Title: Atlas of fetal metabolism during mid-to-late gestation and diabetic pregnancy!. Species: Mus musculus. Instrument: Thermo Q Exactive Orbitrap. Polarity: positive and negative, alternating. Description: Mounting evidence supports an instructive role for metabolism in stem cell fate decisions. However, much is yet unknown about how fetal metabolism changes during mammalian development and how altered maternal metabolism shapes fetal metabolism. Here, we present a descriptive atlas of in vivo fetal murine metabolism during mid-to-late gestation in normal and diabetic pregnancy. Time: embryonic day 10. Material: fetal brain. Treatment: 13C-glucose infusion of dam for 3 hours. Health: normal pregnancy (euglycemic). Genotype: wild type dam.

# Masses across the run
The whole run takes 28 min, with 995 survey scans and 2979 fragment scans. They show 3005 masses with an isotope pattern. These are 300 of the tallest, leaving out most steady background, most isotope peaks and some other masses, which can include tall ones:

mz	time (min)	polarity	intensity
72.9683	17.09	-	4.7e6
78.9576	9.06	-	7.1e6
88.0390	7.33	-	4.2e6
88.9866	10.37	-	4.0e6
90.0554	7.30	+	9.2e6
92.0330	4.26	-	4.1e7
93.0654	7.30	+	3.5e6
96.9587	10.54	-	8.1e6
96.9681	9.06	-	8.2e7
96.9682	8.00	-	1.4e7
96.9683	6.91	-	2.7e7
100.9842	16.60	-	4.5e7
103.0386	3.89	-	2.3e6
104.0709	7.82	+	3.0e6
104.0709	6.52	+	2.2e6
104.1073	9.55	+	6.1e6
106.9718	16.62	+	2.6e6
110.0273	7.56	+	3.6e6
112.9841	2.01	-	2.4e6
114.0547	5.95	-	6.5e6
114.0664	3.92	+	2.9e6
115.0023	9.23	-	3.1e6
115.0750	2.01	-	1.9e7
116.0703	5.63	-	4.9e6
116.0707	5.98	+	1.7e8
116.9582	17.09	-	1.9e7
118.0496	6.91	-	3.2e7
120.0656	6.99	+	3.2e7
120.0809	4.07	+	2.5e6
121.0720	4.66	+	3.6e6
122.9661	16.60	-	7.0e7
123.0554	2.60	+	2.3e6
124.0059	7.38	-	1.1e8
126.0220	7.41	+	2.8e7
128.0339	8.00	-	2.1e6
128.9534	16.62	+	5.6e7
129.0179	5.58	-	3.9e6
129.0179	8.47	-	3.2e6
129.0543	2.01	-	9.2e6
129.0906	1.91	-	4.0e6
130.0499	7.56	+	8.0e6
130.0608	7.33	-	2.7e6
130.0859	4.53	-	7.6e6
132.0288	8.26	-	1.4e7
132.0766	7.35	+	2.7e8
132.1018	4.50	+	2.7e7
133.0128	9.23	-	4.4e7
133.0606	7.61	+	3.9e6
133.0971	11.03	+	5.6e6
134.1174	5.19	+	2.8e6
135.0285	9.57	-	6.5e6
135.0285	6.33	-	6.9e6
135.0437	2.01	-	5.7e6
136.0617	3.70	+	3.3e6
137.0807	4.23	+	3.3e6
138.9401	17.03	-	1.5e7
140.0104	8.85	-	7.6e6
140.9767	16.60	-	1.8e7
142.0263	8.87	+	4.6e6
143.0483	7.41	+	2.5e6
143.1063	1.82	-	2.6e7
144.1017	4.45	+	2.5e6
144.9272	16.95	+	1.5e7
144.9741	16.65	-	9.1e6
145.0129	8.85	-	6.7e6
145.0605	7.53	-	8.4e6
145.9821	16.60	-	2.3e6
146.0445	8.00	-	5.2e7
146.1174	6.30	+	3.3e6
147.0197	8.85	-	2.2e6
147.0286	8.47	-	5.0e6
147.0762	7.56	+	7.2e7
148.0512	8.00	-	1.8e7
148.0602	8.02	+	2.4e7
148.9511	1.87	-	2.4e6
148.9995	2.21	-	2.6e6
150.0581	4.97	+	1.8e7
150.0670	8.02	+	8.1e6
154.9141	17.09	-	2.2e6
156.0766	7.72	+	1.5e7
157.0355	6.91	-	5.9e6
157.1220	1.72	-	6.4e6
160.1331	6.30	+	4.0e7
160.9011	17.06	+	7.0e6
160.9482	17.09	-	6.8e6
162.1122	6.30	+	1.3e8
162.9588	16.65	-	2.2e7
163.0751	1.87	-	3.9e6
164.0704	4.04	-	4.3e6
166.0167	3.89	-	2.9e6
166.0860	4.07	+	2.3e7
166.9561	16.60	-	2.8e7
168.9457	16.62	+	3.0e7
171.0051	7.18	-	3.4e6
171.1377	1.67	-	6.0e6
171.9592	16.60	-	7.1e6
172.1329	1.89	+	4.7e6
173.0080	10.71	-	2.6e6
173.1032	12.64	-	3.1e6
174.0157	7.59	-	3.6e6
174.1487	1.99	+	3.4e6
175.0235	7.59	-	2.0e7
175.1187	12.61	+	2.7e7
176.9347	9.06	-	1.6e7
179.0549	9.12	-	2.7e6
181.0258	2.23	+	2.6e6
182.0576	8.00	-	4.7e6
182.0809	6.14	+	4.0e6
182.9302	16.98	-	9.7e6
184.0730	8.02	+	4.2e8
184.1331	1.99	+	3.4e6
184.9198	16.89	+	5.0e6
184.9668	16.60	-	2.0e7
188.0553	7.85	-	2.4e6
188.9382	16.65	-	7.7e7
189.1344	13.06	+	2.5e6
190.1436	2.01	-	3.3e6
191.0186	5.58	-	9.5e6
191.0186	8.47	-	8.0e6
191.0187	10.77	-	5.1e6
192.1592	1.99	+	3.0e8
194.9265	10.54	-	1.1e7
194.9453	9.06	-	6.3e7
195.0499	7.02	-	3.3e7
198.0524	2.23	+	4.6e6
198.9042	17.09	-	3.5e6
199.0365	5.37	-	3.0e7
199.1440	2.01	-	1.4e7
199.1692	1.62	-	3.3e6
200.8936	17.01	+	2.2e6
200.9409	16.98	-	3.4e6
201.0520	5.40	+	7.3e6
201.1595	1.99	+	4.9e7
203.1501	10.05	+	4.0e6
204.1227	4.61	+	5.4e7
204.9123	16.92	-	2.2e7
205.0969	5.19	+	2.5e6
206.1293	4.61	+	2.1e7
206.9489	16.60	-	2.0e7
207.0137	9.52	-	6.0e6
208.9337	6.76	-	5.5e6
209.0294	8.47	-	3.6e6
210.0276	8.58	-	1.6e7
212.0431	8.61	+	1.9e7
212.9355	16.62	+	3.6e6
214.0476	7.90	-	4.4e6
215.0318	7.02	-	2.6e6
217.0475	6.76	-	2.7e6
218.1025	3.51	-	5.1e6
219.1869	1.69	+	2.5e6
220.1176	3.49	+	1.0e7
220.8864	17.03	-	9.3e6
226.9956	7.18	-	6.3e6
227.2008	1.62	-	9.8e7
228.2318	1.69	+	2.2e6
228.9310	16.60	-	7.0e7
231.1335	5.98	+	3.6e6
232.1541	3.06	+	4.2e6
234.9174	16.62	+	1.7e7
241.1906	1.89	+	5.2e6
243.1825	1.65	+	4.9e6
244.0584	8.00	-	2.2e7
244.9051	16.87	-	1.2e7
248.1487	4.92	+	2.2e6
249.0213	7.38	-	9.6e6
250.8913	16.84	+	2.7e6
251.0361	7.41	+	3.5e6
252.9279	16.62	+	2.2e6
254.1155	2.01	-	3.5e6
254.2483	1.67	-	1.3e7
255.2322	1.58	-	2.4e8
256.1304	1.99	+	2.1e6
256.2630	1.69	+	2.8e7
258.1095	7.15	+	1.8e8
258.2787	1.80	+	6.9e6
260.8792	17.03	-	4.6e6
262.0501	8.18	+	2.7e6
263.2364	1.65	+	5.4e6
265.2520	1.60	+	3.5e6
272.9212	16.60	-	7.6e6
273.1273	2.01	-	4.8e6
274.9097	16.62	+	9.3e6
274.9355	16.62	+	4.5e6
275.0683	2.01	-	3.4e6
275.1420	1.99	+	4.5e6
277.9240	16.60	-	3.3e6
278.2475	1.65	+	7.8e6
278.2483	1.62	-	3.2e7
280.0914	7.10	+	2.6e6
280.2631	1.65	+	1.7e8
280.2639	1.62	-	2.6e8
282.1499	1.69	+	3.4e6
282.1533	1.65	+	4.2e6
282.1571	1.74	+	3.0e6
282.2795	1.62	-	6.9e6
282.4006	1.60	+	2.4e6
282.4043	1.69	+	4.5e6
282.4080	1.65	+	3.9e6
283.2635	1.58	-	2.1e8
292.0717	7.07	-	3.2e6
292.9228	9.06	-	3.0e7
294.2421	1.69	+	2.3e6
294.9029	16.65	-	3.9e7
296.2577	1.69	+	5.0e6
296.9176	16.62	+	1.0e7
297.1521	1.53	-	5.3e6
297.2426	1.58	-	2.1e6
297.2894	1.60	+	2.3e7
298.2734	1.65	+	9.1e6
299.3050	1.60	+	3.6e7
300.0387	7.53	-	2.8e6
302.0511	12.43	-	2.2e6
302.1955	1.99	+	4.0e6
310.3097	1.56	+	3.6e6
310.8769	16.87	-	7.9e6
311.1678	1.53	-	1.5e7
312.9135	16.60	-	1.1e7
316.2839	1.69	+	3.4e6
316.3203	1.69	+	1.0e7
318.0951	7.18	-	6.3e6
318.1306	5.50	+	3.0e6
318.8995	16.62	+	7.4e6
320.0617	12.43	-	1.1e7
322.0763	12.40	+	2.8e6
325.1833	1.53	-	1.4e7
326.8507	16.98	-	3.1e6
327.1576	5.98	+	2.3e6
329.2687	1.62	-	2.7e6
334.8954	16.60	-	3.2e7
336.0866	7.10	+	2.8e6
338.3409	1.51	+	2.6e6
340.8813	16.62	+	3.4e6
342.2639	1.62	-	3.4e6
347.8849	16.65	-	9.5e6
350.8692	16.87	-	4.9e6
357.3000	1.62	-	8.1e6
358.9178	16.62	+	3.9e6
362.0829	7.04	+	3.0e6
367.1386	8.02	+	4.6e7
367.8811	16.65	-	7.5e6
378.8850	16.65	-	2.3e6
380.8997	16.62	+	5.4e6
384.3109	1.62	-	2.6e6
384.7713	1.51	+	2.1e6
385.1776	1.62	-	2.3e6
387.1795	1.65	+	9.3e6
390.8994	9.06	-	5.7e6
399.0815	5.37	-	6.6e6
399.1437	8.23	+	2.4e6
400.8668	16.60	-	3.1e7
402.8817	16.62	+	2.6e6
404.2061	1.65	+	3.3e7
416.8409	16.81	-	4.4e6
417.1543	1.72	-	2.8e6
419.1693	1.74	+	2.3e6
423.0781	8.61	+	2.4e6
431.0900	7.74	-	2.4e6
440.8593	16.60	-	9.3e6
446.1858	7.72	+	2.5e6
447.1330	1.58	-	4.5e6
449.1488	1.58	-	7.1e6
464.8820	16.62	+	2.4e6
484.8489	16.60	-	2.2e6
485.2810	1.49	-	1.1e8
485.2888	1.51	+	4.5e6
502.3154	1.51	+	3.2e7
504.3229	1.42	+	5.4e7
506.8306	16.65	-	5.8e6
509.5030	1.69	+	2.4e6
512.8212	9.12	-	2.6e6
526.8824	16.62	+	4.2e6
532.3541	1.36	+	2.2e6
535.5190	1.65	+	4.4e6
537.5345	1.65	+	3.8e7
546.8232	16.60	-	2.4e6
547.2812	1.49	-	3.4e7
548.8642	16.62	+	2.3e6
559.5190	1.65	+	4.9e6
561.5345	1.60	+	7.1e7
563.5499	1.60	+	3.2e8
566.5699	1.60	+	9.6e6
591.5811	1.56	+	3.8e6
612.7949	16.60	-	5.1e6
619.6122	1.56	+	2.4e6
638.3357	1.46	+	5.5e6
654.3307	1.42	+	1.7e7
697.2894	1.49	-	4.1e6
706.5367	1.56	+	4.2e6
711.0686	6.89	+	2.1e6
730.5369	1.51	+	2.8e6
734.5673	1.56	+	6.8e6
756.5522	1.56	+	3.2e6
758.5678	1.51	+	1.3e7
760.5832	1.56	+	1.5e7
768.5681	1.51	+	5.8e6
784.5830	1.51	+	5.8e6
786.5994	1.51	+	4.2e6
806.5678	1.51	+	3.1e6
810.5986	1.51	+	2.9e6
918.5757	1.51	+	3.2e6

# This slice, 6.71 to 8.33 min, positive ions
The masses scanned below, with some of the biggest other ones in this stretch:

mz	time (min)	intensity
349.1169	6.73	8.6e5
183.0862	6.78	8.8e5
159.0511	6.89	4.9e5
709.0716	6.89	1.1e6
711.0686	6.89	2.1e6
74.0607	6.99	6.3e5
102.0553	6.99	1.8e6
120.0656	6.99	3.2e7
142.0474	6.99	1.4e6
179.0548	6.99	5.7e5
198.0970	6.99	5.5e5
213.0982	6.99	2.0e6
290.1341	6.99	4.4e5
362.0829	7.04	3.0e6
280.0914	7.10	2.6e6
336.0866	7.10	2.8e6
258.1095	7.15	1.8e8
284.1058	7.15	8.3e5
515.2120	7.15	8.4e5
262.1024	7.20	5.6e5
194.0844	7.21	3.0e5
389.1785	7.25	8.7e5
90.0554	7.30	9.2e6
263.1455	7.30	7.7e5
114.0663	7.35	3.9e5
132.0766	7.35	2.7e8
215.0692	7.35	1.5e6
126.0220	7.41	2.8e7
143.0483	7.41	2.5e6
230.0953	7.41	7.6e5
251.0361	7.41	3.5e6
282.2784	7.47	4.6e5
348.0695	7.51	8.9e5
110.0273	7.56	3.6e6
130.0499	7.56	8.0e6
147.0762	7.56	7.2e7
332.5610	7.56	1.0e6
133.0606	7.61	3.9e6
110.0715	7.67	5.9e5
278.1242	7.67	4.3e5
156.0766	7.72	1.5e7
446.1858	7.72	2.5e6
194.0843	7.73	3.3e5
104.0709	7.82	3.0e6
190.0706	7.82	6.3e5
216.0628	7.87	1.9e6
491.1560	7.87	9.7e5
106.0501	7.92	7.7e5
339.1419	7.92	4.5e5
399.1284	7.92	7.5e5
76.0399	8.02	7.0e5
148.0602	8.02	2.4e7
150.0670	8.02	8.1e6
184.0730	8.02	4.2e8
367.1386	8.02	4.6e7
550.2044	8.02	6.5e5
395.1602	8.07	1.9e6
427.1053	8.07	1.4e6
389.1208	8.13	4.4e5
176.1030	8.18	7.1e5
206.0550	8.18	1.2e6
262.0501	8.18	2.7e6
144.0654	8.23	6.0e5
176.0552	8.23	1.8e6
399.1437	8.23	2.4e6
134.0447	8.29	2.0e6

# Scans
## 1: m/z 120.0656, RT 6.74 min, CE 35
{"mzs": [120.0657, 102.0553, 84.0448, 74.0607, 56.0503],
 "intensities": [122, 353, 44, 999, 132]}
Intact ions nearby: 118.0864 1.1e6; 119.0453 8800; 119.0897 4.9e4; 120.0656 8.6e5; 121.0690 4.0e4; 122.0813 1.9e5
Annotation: Ion C4H10NO3+, likely [M+H]+ of C4H9NO3; structure open.
Ranked candidates for C4H9NO3 [M+H]+: 0.16 threonine, CC(O)C(N)C(=O)O | 0.84 not listed

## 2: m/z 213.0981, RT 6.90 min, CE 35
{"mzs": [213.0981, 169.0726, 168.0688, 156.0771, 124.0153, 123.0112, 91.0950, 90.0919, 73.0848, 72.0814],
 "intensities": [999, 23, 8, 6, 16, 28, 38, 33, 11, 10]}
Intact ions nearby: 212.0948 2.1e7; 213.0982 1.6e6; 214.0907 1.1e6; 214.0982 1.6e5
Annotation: The ion is C7H18NO4S+. The selected precursor is its M+1 isotope peak.

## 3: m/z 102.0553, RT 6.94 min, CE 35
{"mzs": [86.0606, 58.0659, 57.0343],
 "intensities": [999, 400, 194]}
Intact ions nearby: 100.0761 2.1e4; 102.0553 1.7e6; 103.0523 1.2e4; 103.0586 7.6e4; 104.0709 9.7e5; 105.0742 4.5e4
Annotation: This mass peaks at the same time as that of scan 1, which has this ion among its fragments, so it may be a piece broken off in the ion source. Without that clue: The ion is C4H8NO2+.

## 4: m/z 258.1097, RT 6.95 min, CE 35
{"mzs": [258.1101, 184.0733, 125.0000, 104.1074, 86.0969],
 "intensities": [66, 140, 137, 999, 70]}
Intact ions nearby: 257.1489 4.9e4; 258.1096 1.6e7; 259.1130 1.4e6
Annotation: Putatively Glycero-3-phosphocholine (C8H20NO6P, [M+H]+): C[N+](C)(C)CCOP(=O)([O-])OCC(O)CO

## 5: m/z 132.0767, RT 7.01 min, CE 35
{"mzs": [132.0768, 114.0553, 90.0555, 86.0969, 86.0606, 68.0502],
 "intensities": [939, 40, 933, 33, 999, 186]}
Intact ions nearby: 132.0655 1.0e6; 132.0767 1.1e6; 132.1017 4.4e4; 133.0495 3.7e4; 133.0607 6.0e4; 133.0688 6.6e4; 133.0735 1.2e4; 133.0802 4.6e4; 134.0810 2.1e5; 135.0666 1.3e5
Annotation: [M+H]+, C4H9N3O2, CN(CC(=O)O)C(=N)N, Creatine [level 2]

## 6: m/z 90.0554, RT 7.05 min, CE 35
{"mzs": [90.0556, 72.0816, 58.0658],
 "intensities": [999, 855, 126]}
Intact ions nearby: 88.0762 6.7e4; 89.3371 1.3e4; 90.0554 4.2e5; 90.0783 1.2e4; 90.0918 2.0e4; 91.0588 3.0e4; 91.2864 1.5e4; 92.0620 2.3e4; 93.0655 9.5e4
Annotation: Best ion formula, uncertain: C3H8NO2+. May be an in-source fragment.

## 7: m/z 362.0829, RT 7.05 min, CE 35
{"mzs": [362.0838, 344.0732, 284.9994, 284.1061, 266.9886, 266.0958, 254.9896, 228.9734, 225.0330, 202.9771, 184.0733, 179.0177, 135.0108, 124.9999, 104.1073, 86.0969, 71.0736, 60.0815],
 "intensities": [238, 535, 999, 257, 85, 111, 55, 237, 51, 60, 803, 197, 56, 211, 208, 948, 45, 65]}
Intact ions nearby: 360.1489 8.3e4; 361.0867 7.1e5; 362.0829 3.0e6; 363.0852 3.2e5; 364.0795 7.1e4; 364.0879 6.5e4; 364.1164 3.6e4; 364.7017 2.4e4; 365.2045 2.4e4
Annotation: Tentative formulas, best first: C13H20N3O5S2+, score 0.16. Neutral losses: H2O to 344.0732. Small ions: 104.1073 C5H14NO+, 86.0969 C5H12N+, 60.0815 C3H10N+. Commonly read as 104.1073 (choline), though other structures fit.

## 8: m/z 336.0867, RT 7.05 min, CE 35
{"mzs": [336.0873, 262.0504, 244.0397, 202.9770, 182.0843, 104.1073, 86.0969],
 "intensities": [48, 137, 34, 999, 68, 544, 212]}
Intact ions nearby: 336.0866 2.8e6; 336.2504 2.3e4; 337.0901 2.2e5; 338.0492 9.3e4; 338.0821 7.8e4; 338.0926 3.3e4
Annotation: Tentative formulas, best first: C14H19NNaO5S+, score 0.27. Small ions: 104.1073 C5H14NO+, 86.0969 C5H12N+. Commonly read as 104.1073 (choline), though other structures fit.

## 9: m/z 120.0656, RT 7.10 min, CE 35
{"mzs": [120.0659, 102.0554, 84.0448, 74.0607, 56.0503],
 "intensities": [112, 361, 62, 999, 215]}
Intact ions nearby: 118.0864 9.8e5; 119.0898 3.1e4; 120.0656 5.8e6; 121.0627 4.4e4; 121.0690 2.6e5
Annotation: Ion C4H10NO3+, likely [M+H]+ of C4H9NO3; structure open.
Ranked candidates for C4H9NO3 [M+H]+: 0.16 threonine, CC(O)C(N)C(=O)O | 0.84 not listed

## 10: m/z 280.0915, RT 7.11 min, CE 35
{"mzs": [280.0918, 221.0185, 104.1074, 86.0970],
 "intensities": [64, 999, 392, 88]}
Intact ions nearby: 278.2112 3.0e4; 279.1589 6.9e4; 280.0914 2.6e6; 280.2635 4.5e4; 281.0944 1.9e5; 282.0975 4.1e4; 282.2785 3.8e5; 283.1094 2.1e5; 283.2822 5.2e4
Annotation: Comes out with scan 4, and the two masses fit one molecule, C8H20NO6P, as [M+H]+ there and [M+Na]+ here. Best structure, with high confidence: Glycero-3-phosphocholine, C[N+](C)(C)CCOP(=O)([O-])OCC(O)CO (C8H20NO6P, [M+Na]+).
Ranked candidates for C8H20NO6P [M+Na]+: 0.98 Glycero-3-phosphocholine, C[N+](C)(C)CCOP(=O)([O-])OCC(O)CO | 0.02 not listed

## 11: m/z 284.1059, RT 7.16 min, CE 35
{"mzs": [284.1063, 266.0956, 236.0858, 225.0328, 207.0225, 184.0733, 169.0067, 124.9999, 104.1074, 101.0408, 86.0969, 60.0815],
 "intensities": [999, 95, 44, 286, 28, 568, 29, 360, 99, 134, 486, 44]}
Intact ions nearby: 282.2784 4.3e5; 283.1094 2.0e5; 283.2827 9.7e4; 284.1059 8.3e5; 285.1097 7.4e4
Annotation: Neutral losses: H2O to 266.0956, C3H9N to 225.0328. Small ions: 104.1074 C5H14NO+, 86.0969 C5H12N+, 60.0815 C3H10N+. Commonly read as 104.1074 (choline), though other structures fit.

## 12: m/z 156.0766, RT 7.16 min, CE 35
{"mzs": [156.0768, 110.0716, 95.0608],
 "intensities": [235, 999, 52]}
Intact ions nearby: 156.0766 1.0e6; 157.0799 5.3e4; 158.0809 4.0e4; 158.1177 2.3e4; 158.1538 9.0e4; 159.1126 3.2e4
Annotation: Best structure, with high confidence: histidine, NC(Cc1c[nH]cn1)C(=O)O (C6H9N3O2, [M+H]+).
Ranked candidates for C6H9N3O2 [M+H]+: 0.91 histidine, NC(Cc1c[nH]cn1)C(=O)O | 0.09 not listed

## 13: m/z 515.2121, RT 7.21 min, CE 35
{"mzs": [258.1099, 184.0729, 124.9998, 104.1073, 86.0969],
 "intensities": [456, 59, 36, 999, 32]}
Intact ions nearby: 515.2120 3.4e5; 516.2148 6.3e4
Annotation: This mass peaks at the same time as that of scan 4, and together they fit one molecule, C8H20NO6P, as [M+H]+ there and [2M+H]+ here. The ion is then C16H41N2O12P2+.

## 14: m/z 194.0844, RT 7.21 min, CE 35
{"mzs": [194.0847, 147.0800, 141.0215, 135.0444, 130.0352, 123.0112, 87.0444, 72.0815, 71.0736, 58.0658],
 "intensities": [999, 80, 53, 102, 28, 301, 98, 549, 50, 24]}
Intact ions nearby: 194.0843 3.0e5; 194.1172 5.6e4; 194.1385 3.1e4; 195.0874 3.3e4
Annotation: Best ion formula, uncertain: C7H16NO3S+.

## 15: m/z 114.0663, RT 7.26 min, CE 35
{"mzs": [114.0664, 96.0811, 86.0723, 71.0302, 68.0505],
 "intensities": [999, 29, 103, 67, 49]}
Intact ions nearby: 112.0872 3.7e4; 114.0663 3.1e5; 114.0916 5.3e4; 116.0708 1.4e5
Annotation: Ion C4H8N3O+, likely [M+H]+ of C4H7N3O; structure open.

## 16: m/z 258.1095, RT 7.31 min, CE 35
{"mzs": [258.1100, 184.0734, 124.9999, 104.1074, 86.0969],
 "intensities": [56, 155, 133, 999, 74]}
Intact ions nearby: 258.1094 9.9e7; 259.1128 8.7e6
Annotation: Putatively Glycero-3-phosphocholine (C8H20NO6P, [M+H]+): C[N+](C)(C)CCOP(=O)([O-])OCC(O)CO

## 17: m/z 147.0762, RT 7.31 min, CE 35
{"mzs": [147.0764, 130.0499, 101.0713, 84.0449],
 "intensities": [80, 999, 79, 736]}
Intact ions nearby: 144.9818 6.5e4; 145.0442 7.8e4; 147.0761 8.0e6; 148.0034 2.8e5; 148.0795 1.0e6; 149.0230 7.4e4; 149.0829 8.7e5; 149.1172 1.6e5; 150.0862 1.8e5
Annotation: [M+H]+, C5H10N2O3, NC(=O)CCC(N)C(=O)O, Glutamine [level 2]

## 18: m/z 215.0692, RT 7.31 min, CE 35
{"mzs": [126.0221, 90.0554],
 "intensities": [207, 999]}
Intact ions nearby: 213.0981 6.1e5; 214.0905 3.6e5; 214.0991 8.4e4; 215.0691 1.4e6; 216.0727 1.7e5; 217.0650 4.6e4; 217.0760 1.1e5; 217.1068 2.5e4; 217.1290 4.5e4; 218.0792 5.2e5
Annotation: Tentative formulas, best first: C5H15N2O5S+, score 0.19. Small ions: 90.0554 C3H8NO2+.

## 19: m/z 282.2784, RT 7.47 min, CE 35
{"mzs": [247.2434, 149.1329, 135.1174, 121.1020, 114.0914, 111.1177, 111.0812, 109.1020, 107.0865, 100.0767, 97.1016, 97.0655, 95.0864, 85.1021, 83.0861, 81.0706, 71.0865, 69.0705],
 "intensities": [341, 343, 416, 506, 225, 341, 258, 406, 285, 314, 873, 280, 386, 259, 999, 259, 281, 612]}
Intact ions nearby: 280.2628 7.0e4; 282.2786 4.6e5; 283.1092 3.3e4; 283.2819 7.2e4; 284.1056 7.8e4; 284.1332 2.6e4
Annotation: Ion C18H36NO+, likely [M+H]+ of C18H35NO; structure open. Likely class: Fatty Acyls.

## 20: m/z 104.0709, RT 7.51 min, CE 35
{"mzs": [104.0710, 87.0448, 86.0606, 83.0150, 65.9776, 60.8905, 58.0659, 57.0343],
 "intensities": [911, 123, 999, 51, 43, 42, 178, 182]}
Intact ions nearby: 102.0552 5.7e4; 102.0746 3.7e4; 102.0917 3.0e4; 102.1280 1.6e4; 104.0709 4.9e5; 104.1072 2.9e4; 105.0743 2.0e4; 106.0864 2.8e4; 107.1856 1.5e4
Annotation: [M+H]+ of C4H9NO2; best candidate, uncertain: 3-aminoisobutanoic acid, CC(CN)C(=O)O.
Ranked candidates for C4H9NO2 [M+H]+: 0.62 3-aminoisobutanoic acid, CC(CN)C(=O)O | 0.38 not listed

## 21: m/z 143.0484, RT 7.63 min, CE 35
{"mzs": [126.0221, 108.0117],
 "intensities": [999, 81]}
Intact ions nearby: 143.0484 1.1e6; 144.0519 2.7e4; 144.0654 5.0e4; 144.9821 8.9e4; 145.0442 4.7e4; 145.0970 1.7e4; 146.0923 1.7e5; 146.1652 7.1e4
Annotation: [M+NH4]+ of C2H7NO3S, probably Taurine, NCCS(=O)(=O)O.
Ranked candidates for C2H7NO3S [M+NH4]+: 0.78 Taurine, NCCS(=O)(=O)O | 0.22 not listed

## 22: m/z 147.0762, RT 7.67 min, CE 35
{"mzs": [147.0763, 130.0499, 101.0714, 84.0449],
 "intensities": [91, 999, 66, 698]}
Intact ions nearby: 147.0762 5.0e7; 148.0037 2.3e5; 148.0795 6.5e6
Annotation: [M+H]+ of C5H10N2O3, probably Glutamine, NC(=O)CCC(N)C(=O)O.
Ranked candidates for C5H10N2O3 [M+H]+: 0.87 Glutamine, NC(=O)CCC(N)C(=O)O | 0.13 not listed

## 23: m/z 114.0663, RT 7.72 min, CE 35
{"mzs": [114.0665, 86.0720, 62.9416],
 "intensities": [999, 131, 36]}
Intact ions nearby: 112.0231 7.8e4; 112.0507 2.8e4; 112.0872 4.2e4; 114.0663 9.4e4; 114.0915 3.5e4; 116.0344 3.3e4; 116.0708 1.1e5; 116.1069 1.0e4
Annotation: [M+H]+ of C4H7N3O; best candidate, uncertain: Creatinine, CN1CC(=O)NC1=N. A better scan would help confirm this.
Ranked candidates: 0.59 Creatinine, CN1CC(=O)NC1=N as [M+H]+ | 0.03 Creatine, CN(CC(=O)O)C(=N)N as [M+H-H2O]+ | 0.38 not listed

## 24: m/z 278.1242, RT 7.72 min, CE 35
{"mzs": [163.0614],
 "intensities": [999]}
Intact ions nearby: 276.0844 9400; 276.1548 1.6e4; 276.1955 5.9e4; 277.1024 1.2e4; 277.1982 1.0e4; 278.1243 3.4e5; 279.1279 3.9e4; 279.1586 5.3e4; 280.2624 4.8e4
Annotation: [M+H]+ of C12H15N5O3, probably Queuine, Nc1nc2[nH]cc(CNC3C=CC(O)C3O)c2c(=O)[nH]1. Likely class: Pyrrolopyrimidines.
Ranked candidates for C12H15N5O3 [M+H]+: 0.82 Queuine, Nc1nc2[nH]cc(CNC3C=CC(O)C3O)c2c(=O)[nH]1 | 0.18 not listed

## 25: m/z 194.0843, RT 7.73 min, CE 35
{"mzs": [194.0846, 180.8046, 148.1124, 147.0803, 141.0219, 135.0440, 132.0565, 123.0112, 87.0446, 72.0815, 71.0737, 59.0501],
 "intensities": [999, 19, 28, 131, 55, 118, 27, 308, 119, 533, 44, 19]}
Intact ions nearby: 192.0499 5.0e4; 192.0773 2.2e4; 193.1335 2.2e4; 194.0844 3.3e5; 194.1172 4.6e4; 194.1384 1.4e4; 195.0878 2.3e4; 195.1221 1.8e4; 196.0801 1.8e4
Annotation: Best ion formula, uncertain: C7H16NO3S+.

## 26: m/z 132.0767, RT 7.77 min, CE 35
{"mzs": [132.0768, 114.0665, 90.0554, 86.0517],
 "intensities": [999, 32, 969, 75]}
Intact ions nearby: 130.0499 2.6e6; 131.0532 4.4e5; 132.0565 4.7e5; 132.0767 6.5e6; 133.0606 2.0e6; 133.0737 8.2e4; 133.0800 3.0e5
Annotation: [M+H]+ of C4H9N3O2, probably Creatine, CN(CC(=O)O)C(=N)N.
Ranked candidates for C4H9N3O2 [M+H]+: 0.84 Creatine, CN(CC(=O)O)C(=N)N | 0.16 not listed

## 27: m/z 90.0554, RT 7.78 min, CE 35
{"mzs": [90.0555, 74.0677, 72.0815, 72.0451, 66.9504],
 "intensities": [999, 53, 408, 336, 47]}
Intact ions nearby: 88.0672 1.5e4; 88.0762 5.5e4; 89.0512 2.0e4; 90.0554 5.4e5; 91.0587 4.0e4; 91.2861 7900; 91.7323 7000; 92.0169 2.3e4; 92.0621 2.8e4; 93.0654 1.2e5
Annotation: Elutes with scan 26, whose fragments include this mass, so it may be a piece broken off in the ion source. Going by this scan only: Best ion formula, uncertain: C3H8NO2+. May be an in-source fragment.

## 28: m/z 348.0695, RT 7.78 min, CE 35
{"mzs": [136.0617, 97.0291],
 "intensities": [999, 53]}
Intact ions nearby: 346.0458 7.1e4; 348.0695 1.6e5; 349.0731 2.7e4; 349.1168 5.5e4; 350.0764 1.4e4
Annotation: Ion C10H15N5O7P+, likely [M+H]+ of C10H14N5O7P; structure open. A better scan would help confirm this.
Ranked candidates for C10H14N5O7P [M+H]+: 0.40 adenosine 5'-monophosphate, Nc1ncnc2c1ncn2C1OC(COP(=O)(O)O)C(O)C1O | 0.07 2'-Adenylic acid, Nc1ncnc2c1ncn2C1OC(CO)C(O)C1OP(=O)(O)O | 0.03 Alpha-adenosine monophosphate, Nc1ncnc2ncn(C3OC(COP(=O)(O)O)C(O)C3O)c12 | 0.50 not listed

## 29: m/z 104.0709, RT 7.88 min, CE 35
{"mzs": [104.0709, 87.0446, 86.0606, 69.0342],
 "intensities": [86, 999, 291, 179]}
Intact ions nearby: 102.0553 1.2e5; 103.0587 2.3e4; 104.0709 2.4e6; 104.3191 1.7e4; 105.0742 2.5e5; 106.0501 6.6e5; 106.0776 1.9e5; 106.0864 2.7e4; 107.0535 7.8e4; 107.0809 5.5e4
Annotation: [M+H]+ of C4H9NO2, probably gamma-Aminobutyric acid, NCCCC(=O)O.
Ranked candidates for C4H9NO2 [M+H]+: 0.75 gamma-Aminobutyric acid, NCCCC(=O)O | 0.25 not listed

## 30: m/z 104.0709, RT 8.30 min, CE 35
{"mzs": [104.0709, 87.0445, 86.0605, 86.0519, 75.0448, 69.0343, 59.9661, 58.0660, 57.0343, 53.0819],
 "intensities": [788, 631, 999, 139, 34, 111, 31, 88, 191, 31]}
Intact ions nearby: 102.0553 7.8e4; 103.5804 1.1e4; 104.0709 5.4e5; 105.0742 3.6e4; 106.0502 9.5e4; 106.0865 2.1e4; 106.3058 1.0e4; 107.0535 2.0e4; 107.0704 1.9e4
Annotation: [M+H]+ of C4H9NO2, probably gamma-Aminobutyric acid, NCCCC(=O)O.
Ranked candidates for C4H9NO2 [M+H]+: 0.71 gamma-Aminobutyric acid, NCCCC(=O)O | 0.29 not listed

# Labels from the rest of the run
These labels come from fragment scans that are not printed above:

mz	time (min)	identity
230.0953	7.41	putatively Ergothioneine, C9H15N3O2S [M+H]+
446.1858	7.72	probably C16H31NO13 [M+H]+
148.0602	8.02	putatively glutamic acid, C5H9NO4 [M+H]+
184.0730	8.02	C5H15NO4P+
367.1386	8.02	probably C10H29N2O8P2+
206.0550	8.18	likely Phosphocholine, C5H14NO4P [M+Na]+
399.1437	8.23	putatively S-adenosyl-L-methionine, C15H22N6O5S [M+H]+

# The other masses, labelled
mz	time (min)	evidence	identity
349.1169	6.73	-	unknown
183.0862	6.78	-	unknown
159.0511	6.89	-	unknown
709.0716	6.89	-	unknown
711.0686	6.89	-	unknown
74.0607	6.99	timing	probably an in-source fragment of the molecule that gives 120.0656 (C4H9NO3)
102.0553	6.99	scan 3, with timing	C4H8NO2+, probably an in-source fragment of the molecule that gives 120.0656 (C4H9NO3)
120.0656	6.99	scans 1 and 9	probably C4H9NO3 [M+H]+
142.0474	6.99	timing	probably [M+Na]+ of the molecule that gives 120.0656 (C4H9NO3)
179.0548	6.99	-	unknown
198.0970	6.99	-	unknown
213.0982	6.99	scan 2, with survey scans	probably an isotope peak of 212.0947
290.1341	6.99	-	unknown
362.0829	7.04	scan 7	unknown
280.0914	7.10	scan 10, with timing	probably [M+Na]+ of the molecule that gives 258.1095 (putatively Glycero-3-phosphocholine)
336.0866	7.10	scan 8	unknown
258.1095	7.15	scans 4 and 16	putatively Glycero-3-phosphocholine, C8H20NO6P [M+H]+
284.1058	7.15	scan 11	unknown
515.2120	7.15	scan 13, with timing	probably [2M+H]+ of the molecule that gives 258.1095 (putatively Glycero-3-phosphocholine)
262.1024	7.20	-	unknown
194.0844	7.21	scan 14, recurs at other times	tentatively C7H16NO3S+ (perhaps background, or a peak's tail)
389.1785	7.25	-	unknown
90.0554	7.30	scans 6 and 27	tentatively C3H8NO2+
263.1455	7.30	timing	probably [2M+H]+ of the molecule that gives 132.0766 (putatively Creatine)
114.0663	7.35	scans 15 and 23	tentatively Creatinine, C4H7N3O [M+H]+
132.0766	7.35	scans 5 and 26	putatively Creatine, C4H9N3O2 [M+H]+
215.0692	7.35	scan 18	unknown
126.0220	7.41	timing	probably [M+H]+ of the molecule that gives 143.0483 (likely Taurine)
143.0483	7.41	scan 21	likely Taurine, C2H7NO3S [M+NH4]+
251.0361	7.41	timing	probably [2M+H]+ of the molecule that gives 143.0483 (likely Taurine)
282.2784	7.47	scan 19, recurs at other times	probably C18H35NO [M+H]+ (perhaps background, or a peak's tail)
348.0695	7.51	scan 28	probably C10H14N5O7P [M+H]+
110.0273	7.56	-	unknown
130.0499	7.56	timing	probably [M+H-NH3]+ of the molecule that gives 147.0762 (putatively Glutamine)
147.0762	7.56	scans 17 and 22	putatively Glutamine, C5H10N2O3 [M+H]+
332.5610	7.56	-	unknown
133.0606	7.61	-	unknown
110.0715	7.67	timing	probably an in-source fragment of the molecule that gives 156.0766 (histidine)
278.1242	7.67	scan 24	likely Queuine, C12H15N5O3 [M+H]+
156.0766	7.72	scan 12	histidine, C6H9N3O2 [M+H]+
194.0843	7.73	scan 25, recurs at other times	tentatively C7H16NO3S+ (perhaps background, or a peak's tail)
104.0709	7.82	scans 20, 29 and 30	likely gamma-Aminobutyric acid, C4H9NO2 [M+H]+
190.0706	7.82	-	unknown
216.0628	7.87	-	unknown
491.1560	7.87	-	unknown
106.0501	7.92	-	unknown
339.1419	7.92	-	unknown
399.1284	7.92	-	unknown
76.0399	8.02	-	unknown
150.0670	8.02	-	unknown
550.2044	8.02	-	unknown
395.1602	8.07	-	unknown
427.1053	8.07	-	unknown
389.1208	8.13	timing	probably [2M+Na]+ of the molecule that gives 206.0550 (likely Phosphocholine)
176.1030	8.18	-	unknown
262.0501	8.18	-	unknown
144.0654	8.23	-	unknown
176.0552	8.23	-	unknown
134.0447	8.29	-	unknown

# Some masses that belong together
- At 6.99 min, 4 masses probably come from one molecule, C4H9NO3: 120.0656 [M+H]+, 142.0474 [M+Na]+, 74.0607 fragment and 102.0553 fragment.
- At 7.15 min, 3 masses probably come from one molecule, putatively Glycero-3-phosphocholine (C8H20NO6P): 258.1095 [M+H]+, 280.0914 [M+Na]+ and 515.2120 [2M+H]+.
- At 7.35 min, 2 masses probably come from one molecule, putatively Creatine (C4H9N3O2): 132.0766 [M+H]+ and 263.1455 [2M+H]+.
- At 7.41 min, 3 masses probably come from one molecule, likely Taurine (C2H7NO3S): 143.0483 [M+NH4]+, 126.0220 [M+H]+ and 251.0361 [2M+H]+.
- At 7.56 min, 2 masses probably come from one molecule, putatively Glutamine (C5H10N2O3): 147.0762 [M+H]+ and 130.0499 [M+H-NH3]+.
- At 7.72 min, 2 masses probably come from one molecule, histidine (C6H9N3O2): 156.0766 [M+H]+ and 110.0715 fragment.
- At 8.18 min, 2 masses probably come from one molecule, likely Phosphocholine (C5H14NO4P): 206.0550 [M+Na]+ and 389.1208 [2M+Na]+.